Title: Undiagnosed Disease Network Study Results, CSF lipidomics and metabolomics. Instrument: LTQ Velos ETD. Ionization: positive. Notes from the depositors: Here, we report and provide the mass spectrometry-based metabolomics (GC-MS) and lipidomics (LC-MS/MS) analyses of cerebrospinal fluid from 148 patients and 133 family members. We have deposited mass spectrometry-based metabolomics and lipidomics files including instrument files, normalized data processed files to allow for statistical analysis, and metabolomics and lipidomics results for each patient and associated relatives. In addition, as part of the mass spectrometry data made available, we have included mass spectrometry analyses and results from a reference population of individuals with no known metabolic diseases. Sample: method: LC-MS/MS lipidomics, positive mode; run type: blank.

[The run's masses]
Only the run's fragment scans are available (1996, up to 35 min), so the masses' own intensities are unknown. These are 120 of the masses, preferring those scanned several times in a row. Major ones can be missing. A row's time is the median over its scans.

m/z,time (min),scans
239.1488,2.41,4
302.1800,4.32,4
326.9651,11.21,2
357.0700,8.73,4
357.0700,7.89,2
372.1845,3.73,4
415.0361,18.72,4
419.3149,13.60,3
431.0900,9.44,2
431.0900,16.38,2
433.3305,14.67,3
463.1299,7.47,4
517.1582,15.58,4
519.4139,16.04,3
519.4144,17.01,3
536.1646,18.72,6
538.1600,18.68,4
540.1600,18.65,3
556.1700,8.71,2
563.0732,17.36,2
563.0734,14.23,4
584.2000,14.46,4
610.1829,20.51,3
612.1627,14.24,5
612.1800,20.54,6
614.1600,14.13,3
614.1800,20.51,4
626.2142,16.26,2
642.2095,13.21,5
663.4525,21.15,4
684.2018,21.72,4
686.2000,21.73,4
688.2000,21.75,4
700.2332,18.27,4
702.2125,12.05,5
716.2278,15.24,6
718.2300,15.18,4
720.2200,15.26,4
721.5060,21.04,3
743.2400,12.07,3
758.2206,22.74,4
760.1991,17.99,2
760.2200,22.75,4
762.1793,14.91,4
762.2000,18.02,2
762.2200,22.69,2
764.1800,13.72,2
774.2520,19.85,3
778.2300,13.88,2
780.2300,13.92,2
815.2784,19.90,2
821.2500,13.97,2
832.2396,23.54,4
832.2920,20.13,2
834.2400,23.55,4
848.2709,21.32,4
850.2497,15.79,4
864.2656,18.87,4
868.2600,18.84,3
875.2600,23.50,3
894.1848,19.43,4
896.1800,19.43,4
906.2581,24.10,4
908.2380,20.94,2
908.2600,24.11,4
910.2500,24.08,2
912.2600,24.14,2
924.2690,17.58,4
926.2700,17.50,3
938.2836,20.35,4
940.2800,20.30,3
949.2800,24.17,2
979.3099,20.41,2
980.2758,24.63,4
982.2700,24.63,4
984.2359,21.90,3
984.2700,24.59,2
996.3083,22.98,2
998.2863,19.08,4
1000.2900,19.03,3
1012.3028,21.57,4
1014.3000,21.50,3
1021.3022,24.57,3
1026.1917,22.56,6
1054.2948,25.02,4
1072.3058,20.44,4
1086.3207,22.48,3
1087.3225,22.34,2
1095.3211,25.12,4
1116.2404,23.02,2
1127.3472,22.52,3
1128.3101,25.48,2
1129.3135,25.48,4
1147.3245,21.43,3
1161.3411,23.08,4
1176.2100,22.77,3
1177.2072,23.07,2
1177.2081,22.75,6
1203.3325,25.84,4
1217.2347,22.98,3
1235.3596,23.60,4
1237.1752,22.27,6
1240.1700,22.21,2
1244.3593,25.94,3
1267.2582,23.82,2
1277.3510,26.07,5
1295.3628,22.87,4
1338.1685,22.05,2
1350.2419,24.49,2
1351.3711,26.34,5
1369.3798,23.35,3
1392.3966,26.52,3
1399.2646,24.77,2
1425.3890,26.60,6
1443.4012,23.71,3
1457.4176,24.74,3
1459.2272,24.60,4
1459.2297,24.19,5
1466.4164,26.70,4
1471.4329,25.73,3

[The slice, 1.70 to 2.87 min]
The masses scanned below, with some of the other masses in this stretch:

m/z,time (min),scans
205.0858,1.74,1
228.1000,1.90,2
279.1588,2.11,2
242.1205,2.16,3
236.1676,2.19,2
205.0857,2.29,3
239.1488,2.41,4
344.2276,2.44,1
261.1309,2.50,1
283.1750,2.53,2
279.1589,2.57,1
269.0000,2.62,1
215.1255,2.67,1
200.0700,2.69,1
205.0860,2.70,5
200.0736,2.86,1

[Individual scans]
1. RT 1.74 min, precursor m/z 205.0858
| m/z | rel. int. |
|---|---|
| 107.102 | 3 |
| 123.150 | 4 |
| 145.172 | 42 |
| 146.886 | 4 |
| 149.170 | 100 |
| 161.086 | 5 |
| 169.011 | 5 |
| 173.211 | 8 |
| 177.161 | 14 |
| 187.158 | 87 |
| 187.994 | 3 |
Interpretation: Best ion formula, uncertain: C12H13O3+. This scan alone may not settle the call. Some main peaks are unassigned, so the spectrum may be mixed.

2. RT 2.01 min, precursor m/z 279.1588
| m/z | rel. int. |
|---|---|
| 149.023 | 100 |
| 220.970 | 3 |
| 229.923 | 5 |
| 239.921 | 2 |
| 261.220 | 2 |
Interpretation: C16H23O4+; most likely C16H22O4 as [M+H]+. No structure assigned. This scan alone may not settle the call.
Annotated peaks:
  149.023: C8H5O3+
Ranked candidates for C16H22O4 [M+H]+:
  Dibutyl phthalate, CCCCOC(=O)c1ccccc1C(=O)OCCCC 0.12
  Octyl hydrogen phthalate, CCCCCCCCOC(=O)c1ccccc1C(=O)O 0.03
  something else 0.85

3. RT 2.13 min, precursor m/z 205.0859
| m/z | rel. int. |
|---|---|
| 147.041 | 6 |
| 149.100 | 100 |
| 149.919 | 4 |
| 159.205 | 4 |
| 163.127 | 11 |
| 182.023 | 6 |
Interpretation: Best ion formula, uncertain: C12H13O3+. Possibly formed in the source. Some main peaks are unassigned, so the spectrum may be mixed.

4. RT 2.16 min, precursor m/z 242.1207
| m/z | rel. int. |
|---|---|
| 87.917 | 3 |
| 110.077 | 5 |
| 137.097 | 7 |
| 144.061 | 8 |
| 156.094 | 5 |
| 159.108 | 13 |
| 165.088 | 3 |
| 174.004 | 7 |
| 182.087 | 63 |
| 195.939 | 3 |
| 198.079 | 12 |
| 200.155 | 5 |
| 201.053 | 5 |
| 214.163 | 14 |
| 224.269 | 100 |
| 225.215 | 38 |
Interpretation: Best ion formula, uncertain: C12H20NO2S+. This scan alone may not settle the call. Some main peaks are unassigned, so the spectrum may be mixed.

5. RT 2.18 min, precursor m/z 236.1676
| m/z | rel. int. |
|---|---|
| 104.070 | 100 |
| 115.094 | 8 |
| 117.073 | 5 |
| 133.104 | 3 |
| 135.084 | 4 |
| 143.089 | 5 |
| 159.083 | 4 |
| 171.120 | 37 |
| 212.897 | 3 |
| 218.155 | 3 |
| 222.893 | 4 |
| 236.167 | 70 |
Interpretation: Ranked ion formulas (unconfirmed): C11H26NO2S+ 0.79. The first would be C11H25NO2S as [M+H]+. Assuming C11H26NO2S+: assigned product ions: 171.120 C10H19S+, 159.083 C8H15OS+, 143.089 C8H15S+, 135.084 C6H15OS+, 117.073 C6H13S+, 104.070 C4H10NO2+.

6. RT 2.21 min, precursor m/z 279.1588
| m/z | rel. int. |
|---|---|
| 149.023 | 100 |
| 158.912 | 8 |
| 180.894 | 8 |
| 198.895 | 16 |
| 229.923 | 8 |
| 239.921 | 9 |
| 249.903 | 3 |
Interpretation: C16H23O4+; most likely C16H22O4 as [M+H]+. No structure assigned. This scan alone may not settle the call.
Annotated peaks:
  149.023: C8H5O3+
Ranked candidates for C16H22O4 [M+H]+:
  Diisobutyl phthalate, CC(C)COC(=O)c1ccccc1C(=O)OCC(C)C 0.14
  Dibutyl phthalate, CCCCOC(=O)c1ccccc1C(=O)OCCCC 0.06
  Octyl hydrogen phthalate, CCCCCCCCOC(=O)c1ccccc1C(=O)O 0.05
  something else 0.75

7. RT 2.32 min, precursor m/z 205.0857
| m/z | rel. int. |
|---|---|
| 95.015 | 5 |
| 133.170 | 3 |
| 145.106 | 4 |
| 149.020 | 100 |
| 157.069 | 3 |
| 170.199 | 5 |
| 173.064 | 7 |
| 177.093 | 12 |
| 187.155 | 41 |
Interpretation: Ion formula C12H13O3+; adduct and structure open. This scan alone may not settle the call. Some main peaks are unassigned, so the spectrum may be mixed.

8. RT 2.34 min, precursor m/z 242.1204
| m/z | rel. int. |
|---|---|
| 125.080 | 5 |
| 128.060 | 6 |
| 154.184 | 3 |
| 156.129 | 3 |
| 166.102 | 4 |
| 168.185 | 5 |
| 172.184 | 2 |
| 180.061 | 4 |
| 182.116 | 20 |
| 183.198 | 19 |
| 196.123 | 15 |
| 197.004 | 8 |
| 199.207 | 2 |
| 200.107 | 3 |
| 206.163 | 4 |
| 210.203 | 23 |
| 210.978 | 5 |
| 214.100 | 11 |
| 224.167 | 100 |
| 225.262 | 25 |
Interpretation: Best ion formula, uncertain: C12H20NO2S+. This scan alone may not settle the call. Some main peaks are unassigned, so the spectrum may be mixed.

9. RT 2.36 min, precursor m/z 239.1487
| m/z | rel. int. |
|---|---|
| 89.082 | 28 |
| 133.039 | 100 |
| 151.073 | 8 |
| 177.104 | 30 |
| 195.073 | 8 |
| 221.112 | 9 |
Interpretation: Ion formula C10H23O6+; adduct and structure open. This scan alone may not settle the call. Some main peaks are unassigned, so the spectrum may be mixed.

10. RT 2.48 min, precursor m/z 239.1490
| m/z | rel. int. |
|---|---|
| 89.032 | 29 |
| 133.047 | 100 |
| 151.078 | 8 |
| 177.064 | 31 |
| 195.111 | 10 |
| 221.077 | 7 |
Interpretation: Ion formula C10H23O6+; adduct and structure open. This scan alone may not settle the call. Some main peaks are unassigned, so the spectrum may be mixed.

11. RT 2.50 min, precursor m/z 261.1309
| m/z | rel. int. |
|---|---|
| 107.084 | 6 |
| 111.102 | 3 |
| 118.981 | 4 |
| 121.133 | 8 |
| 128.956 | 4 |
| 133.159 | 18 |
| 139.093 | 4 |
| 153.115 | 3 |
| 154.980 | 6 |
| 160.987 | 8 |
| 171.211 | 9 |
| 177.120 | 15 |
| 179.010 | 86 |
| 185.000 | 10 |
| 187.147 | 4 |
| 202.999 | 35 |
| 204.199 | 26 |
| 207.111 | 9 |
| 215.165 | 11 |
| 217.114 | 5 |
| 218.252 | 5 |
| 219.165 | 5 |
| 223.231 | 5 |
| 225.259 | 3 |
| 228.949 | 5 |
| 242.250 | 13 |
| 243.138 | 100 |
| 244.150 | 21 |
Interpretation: Ion formula C10H22NaO6+; adduct and structure open. This ion alone may not settle the call. Some main peaks are unassigned, so the spectrum may be mixed.

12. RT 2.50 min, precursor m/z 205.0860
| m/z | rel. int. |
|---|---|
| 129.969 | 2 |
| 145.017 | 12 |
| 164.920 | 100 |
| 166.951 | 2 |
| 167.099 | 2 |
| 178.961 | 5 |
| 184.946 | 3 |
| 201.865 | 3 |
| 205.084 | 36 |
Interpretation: Reads as inorganic or metal-containing ion. This scan alone may not settle the call.

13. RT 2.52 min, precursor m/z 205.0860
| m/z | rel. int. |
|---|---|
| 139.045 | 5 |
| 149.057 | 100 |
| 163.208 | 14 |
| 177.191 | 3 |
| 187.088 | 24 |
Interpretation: Best ion formula, uncertain: C12H13O3+. This scan alone may not settle the call. Some main peaks are unassigned, so the spectrum may be mixed.

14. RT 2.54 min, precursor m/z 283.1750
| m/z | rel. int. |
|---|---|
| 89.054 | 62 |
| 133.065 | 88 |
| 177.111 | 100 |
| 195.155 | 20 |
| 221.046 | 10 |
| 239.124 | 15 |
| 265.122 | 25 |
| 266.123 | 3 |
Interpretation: Likely Hexaethylene glycol, OCCOCCOCCOCCOCCOCCO (C12H26O7, [M+H]+). This scan alone may not settle the call.
Annotated peaks:
  133.065: C9H9O+
  177.111: C8H17O4+ (*CCOCCOCCOCCO)
Ranked candidates for C12H26O7 [M+H]+:
  Hexaethylene glycol, OCCOCCOCCOCCOCCOCCO 0.89
  something else 0.11

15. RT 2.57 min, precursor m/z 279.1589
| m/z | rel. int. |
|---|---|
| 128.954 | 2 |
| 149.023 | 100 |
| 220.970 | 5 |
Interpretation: C16H23O4+; most likely C16H22O4 as [M+H]+. No structure assigned.
Annotated peaks:
  149.023: C8H5O3+

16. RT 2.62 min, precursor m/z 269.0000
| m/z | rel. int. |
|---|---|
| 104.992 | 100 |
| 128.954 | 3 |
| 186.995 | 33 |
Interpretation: Likely salt cluster ion: C6H9O6Na4+. This scan alone may not settle the call.

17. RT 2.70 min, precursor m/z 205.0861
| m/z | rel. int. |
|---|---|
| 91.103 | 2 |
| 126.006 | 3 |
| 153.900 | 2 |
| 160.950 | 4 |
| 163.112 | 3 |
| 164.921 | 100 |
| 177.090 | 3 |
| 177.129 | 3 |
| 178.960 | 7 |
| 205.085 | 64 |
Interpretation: Reads as inorganic or metal-containing ion.

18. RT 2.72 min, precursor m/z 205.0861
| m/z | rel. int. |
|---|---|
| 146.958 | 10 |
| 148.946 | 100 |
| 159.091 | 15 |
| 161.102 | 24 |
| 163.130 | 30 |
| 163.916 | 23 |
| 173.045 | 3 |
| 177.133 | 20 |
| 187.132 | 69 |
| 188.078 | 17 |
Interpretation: Reads as inorganic or metal-containing ion. This scan alone may not settle the call.

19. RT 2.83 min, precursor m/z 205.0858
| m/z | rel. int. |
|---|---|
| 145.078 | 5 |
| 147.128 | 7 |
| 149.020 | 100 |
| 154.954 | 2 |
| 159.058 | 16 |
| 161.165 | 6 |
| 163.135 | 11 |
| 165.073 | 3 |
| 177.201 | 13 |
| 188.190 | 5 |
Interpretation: Best ion formula, uncertain: C12H13O3+. This scan alone may not settle the call. Some main peaks are unassigned, so the spectrum may be mixed.

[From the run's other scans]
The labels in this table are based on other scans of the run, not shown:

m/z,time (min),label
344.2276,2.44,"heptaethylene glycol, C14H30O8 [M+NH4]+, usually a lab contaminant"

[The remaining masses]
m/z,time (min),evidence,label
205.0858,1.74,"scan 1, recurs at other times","tentatively C12H13O3+ (the spectrum may be mixed) (perhaps background, or a peak's tail)"
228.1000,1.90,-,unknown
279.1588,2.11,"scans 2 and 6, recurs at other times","probably C16H22O4 [M+H]+ (perhaps background, or a peak's tail)"
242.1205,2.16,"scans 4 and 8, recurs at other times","tentatively C12H20NO2S+ (the spectrum may be mixed) (perhaps background, or a peak's tail)"
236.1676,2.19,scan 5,unknown
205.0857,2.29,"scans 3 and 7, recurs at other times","tentatively C12H13O3+ (the spectrum may be mixed) (perhaps background, or a peak's tail)"
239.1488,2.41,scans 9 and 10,probably C10H23O6+ (the spectrum may be mixed)
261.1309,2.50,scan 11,probably C10H22NaO6+ (the spectrum may be mixed)
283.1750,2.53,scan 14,"likely Hexaethylene glycol, C12H26O7 [M+H]+, usually a lab contaminant"
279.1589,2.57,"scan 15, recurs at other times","probably C16H22O4 [M+H]+ (perhaps background, or a peak's tail)"
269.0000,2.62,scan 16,probably a salt cluster ion
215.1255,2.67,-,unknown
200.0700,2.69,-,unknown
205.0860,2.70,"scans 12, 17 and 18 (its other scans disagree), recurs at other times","probably an inorganic or metal-containing ion (perhaps background, or a peak's tail)"
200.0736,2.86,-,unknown